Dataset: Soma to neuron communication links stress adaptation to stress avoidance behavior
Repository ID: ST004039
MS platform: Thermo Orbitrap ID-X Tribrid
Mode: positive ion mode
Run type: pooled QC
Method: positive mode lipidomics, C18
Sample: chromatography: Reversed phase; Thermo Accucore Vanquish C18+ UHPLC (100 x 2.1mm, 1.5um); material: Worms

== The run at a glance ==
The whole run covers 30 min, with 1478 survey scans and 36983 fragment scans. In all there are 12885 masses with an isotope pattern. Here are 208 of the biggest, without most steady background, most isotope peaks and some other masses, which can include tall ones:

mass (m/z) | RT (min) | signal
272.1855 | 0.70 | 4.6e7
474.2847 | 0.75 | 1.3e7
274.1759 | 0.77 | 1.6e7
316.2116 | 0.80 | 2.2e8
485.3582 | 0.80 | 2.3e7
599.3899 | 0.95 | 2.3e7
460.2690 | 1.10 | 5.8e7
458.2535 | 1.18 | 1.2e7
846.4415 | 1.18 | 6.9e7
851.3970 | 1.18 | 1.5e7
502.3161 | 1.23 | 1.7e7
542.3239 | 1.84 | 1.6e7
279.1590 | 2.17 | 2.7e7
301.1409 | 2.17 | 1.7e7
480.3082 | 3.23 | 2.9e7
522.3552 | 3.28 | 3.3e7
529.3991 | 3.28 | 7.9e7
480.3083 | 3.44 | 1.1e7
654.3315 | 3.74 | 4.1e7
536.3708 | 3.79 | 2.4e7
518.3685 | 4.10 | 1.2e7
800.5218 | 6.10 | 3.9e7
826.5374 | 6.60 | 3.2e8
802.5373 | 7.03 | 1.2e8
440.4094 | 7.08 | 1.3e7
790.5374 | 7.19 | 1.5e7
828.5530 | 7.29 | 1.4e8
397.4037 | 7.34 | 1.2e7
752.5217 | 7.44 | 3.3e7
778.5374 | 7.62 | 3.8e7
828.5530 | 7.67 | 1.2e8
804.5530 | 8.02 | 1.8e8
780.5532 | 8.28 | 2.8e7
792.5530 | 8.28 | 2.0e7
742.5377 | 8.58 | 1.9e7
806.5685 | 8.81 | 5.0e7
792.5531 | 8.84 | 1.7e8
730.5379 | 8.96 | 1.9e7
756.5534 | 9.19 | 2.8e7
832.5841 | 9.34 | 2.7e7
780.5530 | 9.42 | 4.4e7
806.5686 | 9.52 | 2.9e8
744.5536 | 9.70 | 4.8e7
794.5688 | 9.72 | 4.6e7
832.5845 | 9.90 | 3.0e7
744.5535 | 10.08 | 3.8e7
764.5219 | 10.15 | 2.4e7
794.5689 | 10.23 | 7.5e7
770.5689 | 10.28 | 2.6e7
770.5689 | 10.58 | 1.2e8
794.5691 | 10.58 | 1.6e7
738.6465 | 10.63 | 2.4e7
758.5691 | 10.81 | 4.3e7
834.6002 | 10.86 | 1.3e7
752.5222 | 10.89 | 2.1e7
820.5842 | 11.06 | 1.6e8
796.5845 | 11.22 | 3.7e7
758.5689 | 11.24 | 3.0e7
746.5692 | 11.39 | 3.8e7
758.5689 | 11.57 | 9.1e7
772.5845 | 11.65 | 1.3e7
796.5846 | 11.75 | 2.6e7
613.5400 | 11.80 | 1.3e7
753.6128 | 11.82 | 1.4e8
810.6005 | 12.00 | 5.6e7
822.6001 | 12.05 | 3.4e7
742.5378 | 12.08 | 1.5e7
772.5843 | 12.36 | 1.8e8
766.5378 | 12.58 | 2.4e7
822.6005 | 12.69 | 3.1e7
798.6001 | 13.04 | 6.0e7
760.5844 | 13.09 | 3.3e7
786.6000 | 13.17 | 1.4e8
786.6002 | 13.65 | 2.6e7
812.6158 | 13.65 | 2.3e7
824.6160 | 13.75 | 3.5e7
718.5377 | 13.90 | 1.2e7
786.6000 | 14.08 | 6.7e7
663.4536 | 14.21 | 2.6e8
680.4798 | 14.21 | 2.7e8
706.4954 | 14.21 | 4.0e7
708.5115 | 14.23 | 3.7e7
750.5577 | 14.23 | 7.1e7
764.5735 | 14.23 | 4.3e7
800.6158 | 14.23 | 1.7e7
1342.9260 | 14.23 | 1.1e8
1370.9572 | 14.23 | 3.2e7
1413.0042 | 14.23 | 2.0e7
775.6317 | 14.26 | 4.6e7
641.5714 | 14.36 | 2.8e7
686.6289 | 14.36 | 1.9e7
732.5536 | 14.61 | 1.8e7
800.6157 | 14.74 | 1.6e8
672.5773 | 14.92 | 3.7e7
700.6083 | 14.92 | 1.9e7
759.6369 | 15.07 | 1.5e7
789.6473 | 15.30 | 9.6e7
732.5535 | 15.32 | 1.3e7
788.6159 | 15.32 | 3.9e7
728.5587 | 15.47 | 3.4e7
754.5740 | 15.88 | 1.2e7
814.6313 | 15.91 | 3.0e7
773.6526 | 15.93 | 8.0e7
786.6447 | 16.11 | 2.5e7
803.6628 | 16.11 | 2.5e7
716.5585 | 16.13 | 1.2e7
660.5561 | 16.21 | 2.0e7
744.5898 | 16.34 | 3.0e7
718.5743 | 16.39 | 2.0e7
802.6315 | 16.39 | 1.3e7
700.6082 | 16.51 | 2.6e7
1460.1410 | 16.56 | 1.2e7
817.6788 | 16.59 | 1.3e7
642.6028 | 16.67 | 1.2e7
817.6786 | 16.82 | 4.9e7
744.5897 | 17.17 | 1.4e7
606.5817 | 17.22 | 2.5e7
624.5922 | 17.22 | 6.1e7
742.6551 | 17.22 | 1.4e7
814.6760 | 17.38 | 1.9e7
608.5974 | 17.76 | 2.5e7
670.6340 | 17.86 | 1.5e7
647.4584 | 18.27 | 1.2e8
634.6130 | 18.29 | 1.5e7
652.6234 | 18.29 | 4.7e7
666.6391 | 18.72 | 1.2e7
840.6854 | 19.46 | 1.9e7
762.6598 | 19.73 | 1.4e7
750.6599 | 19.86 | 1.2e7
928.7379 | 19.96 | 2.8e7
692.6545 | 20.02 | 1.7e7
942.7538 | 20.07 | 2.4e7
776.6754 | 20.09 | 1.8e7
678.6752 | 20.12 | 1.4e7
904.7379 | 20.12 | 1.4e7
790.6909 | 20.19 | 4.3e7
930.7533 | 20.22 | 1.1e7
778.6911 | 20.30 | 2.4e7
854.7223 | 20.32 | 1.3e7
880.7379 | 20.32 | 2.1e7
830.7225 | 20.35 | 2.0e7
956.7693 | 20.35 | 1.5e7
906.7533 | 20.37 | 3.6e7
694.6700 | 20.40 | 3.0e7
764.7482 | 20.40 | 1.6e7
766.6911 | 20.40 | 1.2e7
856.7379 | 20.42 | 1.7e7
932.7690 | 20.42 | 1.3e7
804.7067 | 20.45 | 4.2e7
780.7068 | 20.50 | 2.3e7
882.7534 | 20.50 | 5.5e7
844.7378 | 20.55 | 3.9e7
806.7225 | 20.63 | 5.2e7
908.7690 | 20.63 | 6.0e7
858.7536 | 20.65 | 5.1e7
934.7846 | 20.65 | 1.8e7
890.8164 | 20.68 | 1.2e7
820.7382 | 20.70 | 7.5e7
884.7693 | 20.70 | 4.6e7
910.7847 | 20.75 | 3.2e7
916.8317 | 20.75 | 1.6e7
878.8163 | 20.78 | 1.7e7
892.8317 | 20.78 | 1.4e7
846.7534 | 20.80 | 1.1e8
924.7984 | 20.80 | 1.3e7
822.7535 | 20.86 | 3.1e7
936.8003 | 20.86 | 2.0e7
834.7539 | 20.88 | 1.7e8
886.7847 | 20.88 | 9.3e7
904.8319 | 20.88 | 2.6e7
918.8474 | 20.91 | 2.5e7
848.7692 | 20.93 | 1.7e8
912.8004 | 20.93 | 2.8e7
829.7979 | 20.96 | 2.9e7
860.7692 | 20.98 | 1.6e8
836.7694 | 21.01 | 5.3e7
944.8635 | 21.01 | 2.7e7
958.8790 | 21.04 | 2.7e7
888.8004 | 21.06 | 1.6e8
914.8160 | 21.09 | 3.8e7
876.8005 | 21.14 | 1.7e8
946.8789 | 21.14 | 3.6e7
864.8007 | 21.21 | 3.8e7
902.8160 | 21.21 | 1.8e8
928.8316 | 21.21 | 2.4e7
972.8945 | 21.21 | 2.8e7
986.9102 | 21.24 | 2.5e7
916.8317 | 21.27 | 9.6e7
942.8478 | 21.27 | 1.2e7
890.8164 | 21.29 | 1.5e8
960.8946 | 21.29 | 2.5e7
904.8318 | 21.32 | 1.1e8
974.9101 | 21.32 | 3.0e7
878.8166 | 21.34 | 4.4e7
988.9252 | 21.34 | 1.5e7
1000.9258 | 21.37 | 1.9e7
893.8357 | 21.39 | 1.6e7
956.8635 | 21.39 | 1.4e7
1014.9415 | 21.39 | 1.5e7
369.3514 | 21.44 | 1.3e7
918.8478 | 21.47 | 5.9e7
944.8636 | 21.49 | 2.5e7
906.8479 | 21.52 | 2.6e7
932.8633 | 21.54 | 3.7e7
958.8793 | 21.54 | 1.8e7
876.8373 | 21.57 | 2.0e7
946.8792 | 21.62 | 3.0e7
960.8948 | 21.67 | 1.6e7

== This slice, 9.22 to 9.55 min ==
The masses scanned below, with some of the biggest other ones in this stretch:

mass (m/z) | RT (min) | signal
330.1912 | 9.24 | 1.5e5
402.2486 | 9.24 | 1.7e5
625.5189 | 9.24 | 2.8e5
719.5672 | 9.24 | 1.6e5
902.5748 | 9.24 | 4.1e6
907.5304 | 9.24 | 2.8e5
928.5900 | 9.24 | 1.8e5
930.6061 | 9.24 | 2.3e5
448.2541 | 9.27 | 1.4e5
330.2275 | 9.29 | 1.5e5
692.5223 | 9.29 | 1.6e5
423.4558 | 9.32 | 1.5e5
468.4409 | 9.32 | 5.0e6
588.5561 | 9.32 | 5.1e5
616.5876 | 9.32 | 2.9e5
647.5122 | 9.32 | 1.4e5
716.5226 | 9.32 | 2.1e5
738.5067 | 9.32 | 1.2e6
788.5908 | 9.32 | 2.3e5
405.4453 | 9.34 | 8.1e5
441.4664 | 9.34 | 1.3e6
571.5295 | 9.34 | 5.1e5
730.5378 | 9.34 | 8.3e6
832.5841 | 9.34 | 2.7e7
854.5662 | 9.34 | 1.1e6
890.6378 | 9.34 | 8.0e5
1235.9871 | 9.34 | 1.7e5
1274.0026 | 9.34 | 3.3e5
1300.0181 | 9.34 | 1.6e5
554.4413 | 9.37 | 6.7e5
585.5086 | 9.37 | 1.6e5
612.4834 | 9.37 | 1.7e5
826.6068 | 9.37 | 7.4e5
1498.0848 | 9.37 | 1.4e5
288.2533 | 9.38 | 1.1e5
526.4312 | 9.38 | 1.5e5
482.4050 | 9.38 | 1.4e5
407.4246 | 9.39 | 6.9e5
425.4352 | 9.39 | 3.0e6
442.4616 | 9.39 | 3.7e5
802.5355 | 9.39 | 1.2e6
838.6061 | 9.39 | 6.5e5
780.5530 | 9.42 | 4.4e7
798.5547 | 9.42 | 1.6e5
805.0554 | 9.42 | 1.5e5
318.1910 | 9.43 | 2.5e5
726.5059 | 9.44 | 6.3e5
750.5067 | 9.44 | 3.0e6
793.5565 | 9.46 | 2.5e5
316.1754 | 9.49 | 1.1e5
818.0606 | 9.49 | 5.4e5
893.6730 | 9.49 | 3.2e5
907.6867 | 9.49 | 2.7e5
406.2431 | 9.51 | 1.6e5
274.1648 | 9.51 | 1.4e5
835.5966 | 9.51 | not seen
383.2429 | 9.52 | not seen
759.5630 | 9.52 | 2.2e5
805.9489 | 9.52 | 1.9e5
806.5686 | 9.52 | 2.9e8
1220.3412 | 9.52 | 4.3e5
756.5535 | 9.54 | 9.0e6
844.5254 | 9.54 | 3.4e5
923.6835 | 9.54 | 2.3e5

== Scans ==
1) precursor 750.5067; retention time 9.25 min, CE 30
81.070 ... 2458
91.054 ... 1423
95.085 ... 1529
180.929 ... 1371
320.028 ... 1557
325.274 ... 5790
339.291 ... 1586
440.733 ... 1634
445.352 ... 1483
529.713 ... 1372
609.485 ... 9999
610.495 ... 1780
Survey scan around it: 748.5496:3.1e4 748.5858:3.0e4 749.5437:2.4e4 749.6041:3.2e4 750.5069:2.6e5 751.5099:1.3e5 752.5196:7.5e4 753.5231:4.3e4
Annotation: Fragments are those of a phosphatidylethanolamine. Mass fits PE 37:6, C42H72NO8P, as [M+H]+.
Assigned peaks:
- m/z 610.495 C36H69NO4P+
- m/z 339.291 C24H37N+•
- m/z 325.274 C20H37O3+
- m/z 95.085 C7H11+
- m/z 91.054 C7H7+
- m/z 81.070 C6H9+

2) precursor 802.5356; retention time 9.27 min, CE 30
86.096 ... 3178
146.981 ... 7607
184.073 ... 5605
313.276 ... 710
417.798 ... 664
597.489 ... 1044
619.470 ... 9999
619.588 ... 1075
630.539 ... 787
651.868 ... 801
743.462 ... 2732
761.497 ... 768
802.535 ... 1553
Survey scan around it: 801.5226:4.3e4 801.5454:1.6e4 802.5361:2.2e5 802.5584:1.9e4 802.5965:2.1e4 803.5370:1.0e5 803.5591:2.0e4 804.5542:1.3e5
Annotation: C44H78NNaO8P+; most likely C44H78NO8P as [M+Na]+. No structure assigned. Likely class: Glycerophospholipids.
Assigned peaks:
- m/z 802.535 C44H78NNaO8P+ (precursor)
- m/z 743.462 C41H69NaO8P+ loss of C3H9N
- m/z 146.981 C2H5NaO4P+
- m/z 86.096 C5H12N+

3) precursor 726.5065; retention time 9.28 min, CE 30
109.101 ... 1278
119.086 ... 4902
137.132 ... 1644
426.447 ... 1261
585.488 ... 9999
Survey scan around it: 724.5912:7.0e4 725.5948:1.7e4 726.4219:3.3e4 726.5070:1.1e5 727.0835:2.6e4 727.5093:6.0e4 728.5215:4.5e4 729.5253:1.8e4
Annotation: Level 3: PE 35:4 | C40H72NO8P | [M+H]+.
Assigned peaks:
- m/z 137.132 C10H17+
- m/z 119.086 C9H11+
- m/z 109.101 C8H13+

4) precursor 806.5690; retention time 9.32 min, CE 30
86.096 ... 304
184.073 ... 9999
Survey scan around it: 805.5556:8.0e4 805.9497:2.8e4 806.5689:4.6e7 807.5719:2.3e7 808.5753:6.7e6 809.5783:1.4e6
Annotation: Lipid PC 38:6 (C46H80NO8P, [M+H]+); chains and positions are not fixed.
Assigned peaks:
- m/z 184.073 C5H15NO4P+

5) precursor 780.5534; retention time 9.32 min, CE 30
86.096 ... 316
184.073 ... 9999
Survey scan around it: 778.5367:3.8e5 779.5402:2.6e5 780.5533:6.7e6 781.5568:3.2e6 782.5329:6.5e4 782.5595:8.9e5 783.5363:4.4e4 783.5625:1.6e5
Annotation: Comes out with scan 2, and together they fit one molecule, C44H78NO8P, as [M+Na]+ there and [M+H]+ here. That would make the ion C44H79NO8P+.
Assigned peaks:
- m/z 184.073 C5H15NO4P+

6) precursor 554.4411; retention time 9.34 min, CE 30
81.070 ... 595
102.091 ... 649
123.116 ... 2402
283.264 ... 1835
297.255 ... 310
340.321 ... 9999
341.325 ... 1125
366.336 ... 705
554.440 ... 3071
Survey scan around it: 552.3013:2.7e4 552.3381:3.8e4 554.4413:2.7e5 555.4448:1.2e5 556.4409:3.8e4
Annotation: Ion formula C32H60NO6+; adduct and structure open. Likely class: Fatty Acyls.
Assigned peaks:
- m/z 554.440 C32H60NO6+ (precursor)
- m/z 366.336 C23H44NO2+
- m/z 340.321 C21H42NO2+
- m/z 123.116 C9H15+
- m/z 102.091 C5H12NO+
- m/z 81.070 C6H9+

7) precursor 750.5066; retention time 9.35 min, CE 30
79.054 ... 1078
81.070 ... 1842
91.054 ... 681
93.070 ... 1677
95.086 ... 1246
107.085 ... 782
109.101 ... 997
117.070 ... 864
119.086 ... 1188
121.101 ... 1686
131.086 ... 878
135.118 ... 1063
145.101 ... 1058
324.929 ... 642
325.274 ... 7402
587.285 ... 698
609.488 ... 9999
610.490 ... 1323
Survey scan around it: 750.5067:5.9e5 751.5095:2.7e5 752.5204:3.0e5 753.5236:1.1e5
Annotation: Lipid: PE 37:6 (C42H72NO8P, [M+H]+).
Assigned peaks:
- m/z 609.488 C36H68NO4P+•
- m/z 325.274 C20H37O3+
- m/z 145.101 C11H13+
- m/z 131.086 C10H11+
- m/z 121.101 C9H13+
- m/z 119.086 C9H11+
- m/z 117.070 C9H9+
- m/z 109.101 C8H13+
- m/z 107.085 C8H11+
- m/z 95.086 C7H11+
- m/z 93.070 C7H9+
- m/z 91.054 C7H7+
- m/z 81.070 C6H9+
- m/z 79.054 C6H7+

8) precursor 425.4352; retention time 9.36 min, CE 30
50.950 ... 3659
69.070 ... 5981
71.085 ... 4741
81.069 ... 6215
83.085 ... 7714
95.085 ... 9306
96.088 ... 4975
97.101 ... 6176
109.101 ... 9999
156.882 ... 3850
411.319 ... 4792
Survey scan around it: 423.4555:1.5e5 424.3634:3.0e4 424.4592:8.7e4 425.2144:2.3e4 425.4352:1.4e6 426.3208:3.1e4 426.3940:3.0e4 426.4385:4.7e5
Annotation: C28H57O2+; most likely C28H56O2 as [M+H]+. No structure assigned. Likely class: Fatty Acyls.
Assigned peaks:
- m/z 109.101 C8H13+
- m/z 97.101 C7H13+
- m/z 95.085 C7H11+
- m/z 83.085 C6H11+
- m/z 81.069 C6H9+
- m/z 71.085 C5H11+
- m/z 69.070 C5H9+
Structure candidates for C28H56O2 [M+H]+, most likely first:
- octacos-11-ene-1,28-diol, OCCCCCCCCCCC=CCCCCCCCCCCCCCCCCO (0.05)
- 16-hydroxy-26-methylheptacosan-2-one, CC(=O)CCCCCCCCCCCCCC(O)CCCCCCCCCC(C)C (0.04)
- octacos-10-ene-1,12-diol, CCCCCCCCCCCCCCCCC(O)C=CCCCCCCCCCO (0.04)
- 5-hydroxyoctacosan-9-one, CCCCCCCCCCCCCCCCCCCC(=O)CCCC(O)CCCC (0.03)
- not listed (0.84)

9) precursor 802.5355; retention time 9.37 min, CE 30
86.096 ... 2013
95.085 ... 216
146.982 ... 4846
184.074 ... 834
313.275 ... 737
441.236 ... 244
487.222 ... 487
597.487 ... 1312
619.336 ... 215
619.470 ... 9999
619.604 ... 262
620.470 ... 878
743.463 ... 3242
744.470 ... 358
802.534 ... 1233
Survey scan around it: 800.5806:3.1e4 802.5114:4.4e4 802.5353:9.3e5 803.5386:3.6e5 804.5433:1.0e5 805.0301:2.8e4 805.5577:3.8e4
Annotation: C44H78NNaO8P+; most likely C44H78NO8P as [M+Na]+. No structure assigned. Likely class: Glycerophospholipids.
Assigned peaks:
- m/z 802.534 C44H78NNaO8P+ (precursor)
- m/z 743.463 C41H69NaO8P+ loss of C3H9N
- m/z 597.487 C39H65O4+
- m/z 487.222 C25H37NaO6P+
- m/z 146.982 C2H5NaO4P+
- m/z 86.096 C5H12N+

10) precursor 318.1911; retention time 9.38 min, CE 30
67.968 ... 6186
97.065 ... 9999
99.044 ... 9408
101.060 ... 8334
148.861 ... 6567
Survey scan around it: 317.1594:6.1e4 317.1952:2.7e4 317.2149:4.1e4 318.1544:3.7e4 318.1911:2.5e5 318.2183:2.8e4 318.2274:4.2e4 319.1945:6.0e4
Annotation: Tentative composition C15H28NO6+. This scan alone may not settle the call.
Assigned peaks:
- m/z 101.060 C5H9O2+
- m/z 99.044 C5H7O2+
- m/z 97.065 C6H9O+

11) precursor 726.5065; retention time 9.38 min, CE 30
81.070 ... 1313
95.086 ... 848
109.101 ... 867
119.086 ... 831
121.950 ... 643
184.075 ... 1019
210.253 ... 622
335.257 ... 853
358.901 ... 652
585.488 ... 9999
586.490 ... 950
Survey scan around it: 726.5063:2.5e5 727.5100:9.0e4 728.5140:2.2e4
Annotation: Ion formula C40H73NO8P+; adduct and structure open. Likely class: Glycerophospholipids.
Assigned peaks:
- m/z 585.488 C38H65O4+
- m/z 335.257 C21H35O3+
- m/z 184.075 C12H10NO+
- m/z 119.086 C9H11+
- m/z 109.101 C8H13+
- m/z 95.086 C7H11+
- m/z 81.070 C6H9+

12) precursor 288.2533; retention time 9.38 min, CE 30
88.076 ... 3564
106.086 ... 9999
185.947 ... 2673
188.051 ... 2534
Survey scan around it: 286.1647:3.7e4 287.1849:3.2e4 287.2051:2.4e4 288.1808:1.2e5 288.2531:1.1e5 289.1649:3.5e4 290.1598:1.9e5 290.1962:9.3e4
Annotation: Tentatively Lauryl diethanolamide, CCCCCCCCCCCC(=O)N(CCO)CCO or a related isomer (C16H33NO3, [M+H]+). The spectrum may be mixed.
Assigned peaks:
- m/z 106.086 C4H12NO2+
- m/z 88.076 C4H10NO+
Structure candidates for C16H33NO3 [M+H]+, most likely first:
- Lauryl diethanolamide, CCCCCCCCCCCC(=O)N(CCO)CCO (0.32)
- not listed (0.68)

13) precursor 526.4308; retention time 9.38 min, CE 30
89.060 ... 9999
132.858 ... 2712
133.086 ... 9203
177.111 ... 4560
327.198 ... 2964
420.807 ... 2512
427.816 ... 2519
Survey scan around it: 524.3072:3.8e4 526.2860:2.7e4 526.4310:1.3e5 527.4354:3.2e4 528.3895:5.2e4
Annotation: C27H60NO8+; most likely C27H56O8 as [M+NH4]+. No structure assigned. This scan alone may not settle the call.
Structure candidates for C27H56O8 [M+NH4]+, most likely first:
- CCCCCCCCCCCCCOCCOCCOCCOCCOCCOCCOCCO (0.21)
- CCCCCCCCCCCC(C)OCCOCCOCCOCCOCCOCCOCCO (in silico) (0.05)
- not listed (0.74)

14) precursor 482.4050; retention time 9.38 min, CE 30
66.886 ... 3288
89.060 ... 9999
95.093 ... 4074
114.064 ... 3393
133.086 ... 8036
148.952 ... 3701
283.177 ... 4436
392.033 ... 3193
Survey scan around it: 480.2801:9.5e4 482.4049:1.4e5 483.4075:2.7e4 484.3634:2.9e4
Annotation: Ion formula C25H56NO7+; adduct and structure open. This scan alone may not settle the call.

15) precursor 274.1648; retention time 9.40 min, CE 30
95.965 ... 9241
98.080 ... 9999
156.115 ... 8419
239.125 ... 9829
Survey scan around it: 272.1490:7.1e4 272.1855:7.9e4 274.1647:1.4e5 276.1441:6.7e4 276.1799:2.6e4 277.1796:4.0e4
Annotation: Ion formula C13H24NO5+; adduct and structure open. This scan alone may not settle the call.

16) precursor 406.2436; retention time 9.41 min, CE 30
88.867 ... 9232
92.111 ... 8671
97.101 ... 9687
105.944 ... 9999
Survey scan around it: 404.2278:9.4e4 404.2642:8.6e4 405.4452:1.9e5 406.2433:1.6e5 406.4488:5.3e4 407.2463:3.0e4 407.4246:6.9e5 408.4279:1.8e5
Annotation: Tentative composition C19H36NO8+. This scan alone may not settle the call. Some main peaks are unassigned, so the spectrum may be mixed. The spectrum may be mixed.

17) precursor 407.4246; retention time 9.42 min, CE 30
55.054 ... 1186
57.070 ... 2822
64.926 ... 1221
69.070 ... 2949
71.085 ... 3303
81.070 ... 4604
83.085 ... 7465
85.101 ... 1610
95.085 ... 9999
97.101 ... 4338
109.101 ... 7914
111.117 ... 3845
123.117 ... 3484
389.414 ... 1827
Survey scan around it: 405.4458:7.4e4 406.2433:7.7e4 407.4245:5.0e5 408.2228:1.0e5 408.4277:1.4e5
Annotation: Ion formula C28H55O+; adduct and structure open.
Assigned peaks:
- m/z 389.414 C28H53+ loss of H2O
- m/z 123.117 C9H15+
- m/z 111.117 C8H15+
- m/z 109.101 C8H13+
- m/z 97.101 C7H13+
- m/z 95.085 C7H11+
- m/z 85.101 C6H13+
- m/z 83.085 C6H11+
- m/z 81.070 C6H9+
- m/z 71.085 C5H11+
- m/z 69.070 C5H9+
- m/z 57.070 C4H9+
- m/z 55.054 C4H7+
Structure candidates for C28H54O [M+H]+, most likely first:
- octacosa-19,22-dien-10-ol, CCCCCC=CCC=CCCCCCCCCC(O)CCCCCCCCC (0.09)
- octacosa-19,22-dien-11-ol, CCCCCC=CCC=CCCCCCCCC(O)CCCCCCCCCC (0.05)
- CCCCCCCCC=CCCCCCCCCCCCCCCCCC(C)=O (in silico) (0.03)
- not listed (0.83)

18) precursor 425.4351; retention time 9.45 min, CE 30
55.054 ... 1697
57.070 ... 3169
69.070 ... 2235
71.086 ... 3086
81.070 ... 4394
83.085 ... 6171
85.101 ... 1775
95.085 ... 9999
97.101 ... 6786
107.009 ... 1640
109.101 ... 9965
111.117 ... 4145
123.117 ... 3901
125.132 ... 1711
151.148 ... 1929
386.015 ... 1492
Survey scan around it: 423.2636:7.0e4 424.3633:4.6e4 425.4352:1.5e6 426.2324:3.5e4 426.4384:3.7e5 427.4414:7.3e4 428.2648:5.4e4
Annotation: C28H57O2+; most likely C28H56O2 as [M+H]+. No structure assigned. Likely class: Fatty Acyls.
Assigned peaks:
- m/z 151.148 C11H19+
- m/z 125.132 C9H17+
- m/z 123.117 C9H15+
- m/z 111.117 C8H15+
- m/z 109.101 C8H13+
- m/z 97.101 C7H13+
- m/z 95.085 C7H11+
- m/z 85.101 C6H13+
- m/z 83.085 C6H11+
- m/z 81.070 C6H9+
- m/z 71.086 C5H11+
- m/z 69.070 C5H9+
- m/z 57.070 C4H9+
- m/z 55.054 C4H7+
Structure candidates for C28H56O2 [M+H]+, most likely first:
- octacos-11-ene-1,28-diol, OCCCCCCCCCCC=CCCCCCCCCCCCCCCCCO (0.05)
- 16-hydroxy-26-methylheptacosan-2-one, CC(=O)CCCCCCCCCCCCCC(O)CCCCCCCCCC(C)C (0.04)
- octacos-10-ene-1,12-diol, CCCCCCCCCCCCCCCCC(O)C=CCCCCCCCCCO (0.04)
- 5-hydroxyoctacosan-9-one, CCCCCCCCCCCCCCCCCCCC(=O)CCCC(O)CCCC (0.03)
- not listed (0.84)

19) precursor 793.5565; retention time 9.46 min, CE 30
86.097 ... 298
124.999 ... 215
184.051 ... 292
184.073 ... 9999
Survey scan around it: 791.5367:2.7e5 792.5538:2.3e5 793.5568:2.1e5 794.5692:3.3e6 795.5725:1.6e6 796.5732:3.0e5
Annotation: C45H79NO8P+; most likely C45H78NO8P as [M+H]+. No structure assigned. Likely class: Glycerophospholipids. What was isolated is the M+1 isotope of that ion.

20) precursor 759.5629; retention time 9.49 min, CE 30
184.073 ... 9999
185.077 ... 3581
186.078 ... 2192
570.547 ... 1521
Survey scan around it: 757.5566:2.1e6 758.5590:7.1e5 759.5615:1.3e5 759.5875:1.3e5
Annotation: Tentative composition C41H80N2O8P+. This ion alone may not settle the call.
Assigned peaks:
- m/z 184.073 C5H15NO4P+

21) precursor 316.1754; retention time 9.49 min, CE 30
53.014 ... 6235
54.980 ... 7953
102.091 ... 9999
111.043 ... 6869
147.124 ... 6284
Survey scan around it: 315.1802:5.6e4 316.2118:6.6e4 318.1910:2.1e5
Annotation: Tentative composition C15H26NO6+. This scan alone may not settle the call.
Assigned peaks:
- m/z 111.043 C6H7O2+
- m/z 102.091 C5H12NO+

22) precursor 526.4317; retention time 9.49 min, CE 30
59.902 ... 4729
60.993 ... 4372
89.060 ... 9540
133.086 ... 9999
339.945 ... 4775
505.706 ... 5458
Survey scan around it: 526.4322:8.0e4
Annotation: Tentative composition C27H60NO8+. Likely class: Organooxygen compounds. This scan alone may not settle the call.
Structure candidates for C27H56O8 [M+NH4]+, most likely first:
- CCCCCCCCCCCCCOCCOCCOCCOCCOCCOCCOCCO (0.13)
- not listed (0.87)

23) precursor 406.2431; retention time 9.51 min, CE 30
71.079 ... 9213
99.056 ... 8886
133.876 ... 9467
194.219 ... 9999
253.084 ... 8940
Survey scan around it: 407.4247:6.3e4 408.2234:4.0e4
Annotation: Tentative composition C19H36NO8+. This scan alone may not settle the call. Some main peaks are unassigned, so the spectrum may be mixed.

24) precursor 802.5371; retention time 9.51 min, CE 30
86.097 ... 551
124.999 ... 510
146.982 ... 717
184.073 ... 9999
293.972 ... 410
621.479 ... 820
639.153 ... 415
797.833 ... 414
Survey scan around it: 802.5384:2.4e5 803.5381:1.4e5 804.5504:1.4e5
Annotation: Tentative composition C44H78NNaO8P+. Likely class: Glycerophospholipids. This ion alone may not settle the call.
Assigned peaks:
- m/z 146.982 C2H5NaO4P+
- m/z 86.097 C5H12N+

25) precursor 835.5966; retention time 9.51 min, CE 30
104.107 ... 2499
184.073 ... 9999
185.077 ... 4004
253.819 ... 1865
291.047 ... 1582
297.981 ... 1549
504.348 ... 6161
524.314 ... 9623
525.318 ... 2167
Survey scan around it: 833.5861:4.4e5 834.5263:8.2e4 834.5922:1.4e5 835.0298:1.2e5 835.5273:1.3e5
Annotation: C47H84N2O8P+; most likely C47H80NO8P as [M+NH4]+. No structure assigned.
Assigned peaks:
- m/z 524.314 C28H47NO6P+
- m/z 504.348 C29H49N2O3P+•
- m/z 184.073 C5H15NO4P+
- m/z 104.107 C5H14NO+

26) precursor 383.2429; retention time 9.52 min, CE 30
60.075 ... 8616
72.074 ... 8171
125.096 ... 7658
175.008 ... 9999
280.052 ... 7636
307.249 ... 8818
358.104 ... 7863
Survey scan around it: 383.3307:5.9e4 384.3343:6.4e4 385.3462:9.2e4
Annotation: Tentative composition C21H35O6+. This ion alone may not settle the call.

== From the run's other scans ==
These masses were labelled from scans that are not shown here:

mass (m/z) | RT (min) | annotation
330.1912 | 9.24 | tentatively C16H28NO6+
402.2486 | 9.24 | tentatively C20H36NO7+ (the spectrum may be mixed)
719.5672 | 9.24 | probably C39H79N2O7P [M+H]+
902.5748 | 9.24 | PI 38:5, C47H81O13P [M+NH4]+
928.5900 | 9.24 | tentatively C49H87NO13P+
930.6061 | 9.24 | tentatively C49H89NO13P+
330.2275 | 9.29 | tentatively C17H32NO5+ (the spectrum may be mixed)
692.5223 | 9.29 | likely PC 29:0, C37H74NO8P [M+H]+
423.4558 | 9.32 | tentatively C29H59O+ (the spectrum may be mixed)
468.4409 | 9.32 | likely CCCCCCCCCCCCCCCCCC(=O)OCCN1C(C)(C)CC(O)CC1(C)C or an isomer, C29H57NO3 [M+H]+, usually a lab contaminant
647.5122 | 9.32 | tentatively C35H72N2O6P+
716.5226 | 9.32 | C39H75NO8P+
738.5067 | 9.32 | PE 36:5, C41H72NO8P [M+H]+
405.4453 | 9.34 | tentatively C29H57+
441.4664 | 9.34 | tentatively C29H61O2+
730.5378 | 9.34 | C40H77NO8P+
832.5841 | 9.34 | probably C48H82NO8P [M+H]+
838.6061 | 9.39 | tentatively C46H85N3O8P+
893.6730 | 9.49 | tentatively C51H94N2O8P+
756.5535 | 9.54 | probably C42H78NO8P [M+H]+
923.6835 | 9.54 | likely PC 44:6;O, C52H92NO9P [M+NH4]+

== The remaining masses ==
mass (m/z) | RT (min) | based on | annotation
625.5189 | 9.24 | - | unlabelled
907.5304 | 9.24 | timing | probably [M+Na]+ of the molecule that gives 902.5748 (PI 38:5)
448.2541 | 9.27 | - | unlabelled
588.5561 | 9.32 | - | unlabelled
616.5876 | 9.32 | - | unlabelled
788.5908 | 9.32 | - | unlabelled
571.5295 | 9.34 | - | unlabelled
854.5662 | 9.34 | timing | probably [M+Na]+ of the molecule that gives 832.5841 (C48H82NO8P)
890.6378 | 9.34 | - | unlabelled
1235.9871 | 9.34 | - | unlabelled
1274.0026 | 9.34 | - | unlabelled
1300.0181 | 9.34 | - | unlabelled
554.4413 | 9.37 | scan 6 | C32H60NO6+
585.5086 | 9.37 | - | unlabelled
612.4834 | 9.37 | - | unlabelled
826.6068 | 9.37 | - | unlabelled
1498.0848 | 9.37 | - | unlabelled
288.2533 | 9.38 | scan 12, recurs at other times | tentatively Lauryl diethanolamide or an isomer, C16H33NO3 [M+H]+ (the spectrum may be mixed), usually a lab contaminant (perhaps background, or a peak's tail)
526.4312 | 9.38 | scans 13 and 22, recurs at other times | probably C27H56O8 [M+NH4]+ (perhaps background, or a peak's tail)
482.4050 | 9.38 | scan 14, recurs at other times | probably C25H56NO7+ (perhaps background, or a peak's tail)
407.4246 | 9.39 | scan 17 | C28H55O+
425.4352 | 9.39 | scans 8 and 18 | probably C28H56O2 [M+H]+
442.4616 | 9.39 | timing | probably [M+NH4]+ of the molecule that gives 425.4352 (C28H56O2)
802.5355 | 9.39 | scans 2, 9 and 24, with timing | probably [M+Na]+ of the molecule that gives 780.5530 (C44H78NO8P)
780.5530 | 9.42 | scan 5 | probably C44H78NO8P [M+H]+
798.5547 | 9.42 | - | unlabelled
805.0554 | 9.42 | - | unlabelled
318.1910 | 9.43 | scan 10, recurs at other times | tentatively C15H28NO6+ (perhaps background, or a peak's tail)
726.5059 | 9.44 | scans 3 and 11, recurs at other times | PE 35:4, C40H72NO8P [M+H]+ (perhaps background, or a peak's tail)
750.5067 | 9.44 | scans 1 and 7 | PE 37:6, C42H72NO8P [M+H]+
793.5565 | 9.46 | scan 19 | perhaps an isotope peak of C45H79NO8P+
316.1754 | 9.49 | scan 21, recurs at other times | tentatively C15H26NO6+ (perhaps background, or a peak's tail)
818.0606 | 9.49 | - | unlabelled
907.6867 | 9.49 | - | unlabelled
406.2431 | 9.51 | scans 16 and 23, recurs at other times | tentatively C19H36NO8+ (the spectrum may be mixed) (perhaps background, or a peak's tail)
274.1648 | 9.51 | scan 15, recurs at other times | probably C13H24NO5+ (perhaps background, or a peak's tail)
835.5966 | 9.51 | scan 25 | probably C47H80NO8P [M+NH4]+ (not in the survey scan, so doubtful)
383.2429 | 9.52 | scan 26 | tentatively C21H35O6+ (not in the survey scan, so doubtful)
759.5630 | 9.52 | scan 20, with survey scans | probably an isotope peak of 756.5535, and not the ion that its scan alone suggests
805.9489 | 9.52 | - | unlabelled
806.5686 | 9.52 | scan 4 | PC 38:6, C46H80NO8P [M+H]+
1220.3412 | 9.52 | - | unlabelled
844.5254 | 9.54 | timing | probably [M+K]+ of the molecule that gives 806.5686 (PC 38:6)

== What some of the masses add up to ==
- At 9.24 min, 2 masses probably come from one molecule, PI 38:5 (C47H81O13P): 902.5748 [M+NH4]+ and 907.5304 [M+Na]+.
- At 9.34 min, 2 masses probably come from one molecule, C48H82NO8P: 832.5841 [M+H]+ and 854.5662 [M+Na]+.
- At 9.39 min, 2 masses probably come from one molecule, C28H56O2: 425.4352 [M+H]+ and 442.4616 [M+NH4]+.
- At 9.42 min, 2 masses probably come from one molecule, C44H78NO8P: 780.5530 [M+H]+ and 802.5355 [M+Na]+.
- At 9.52 min, 2 masses probably come from one molecule, PC 38:6 (C46H80NO8P): 806.5686 [M+H]+ and 844.5254 [M+K]+.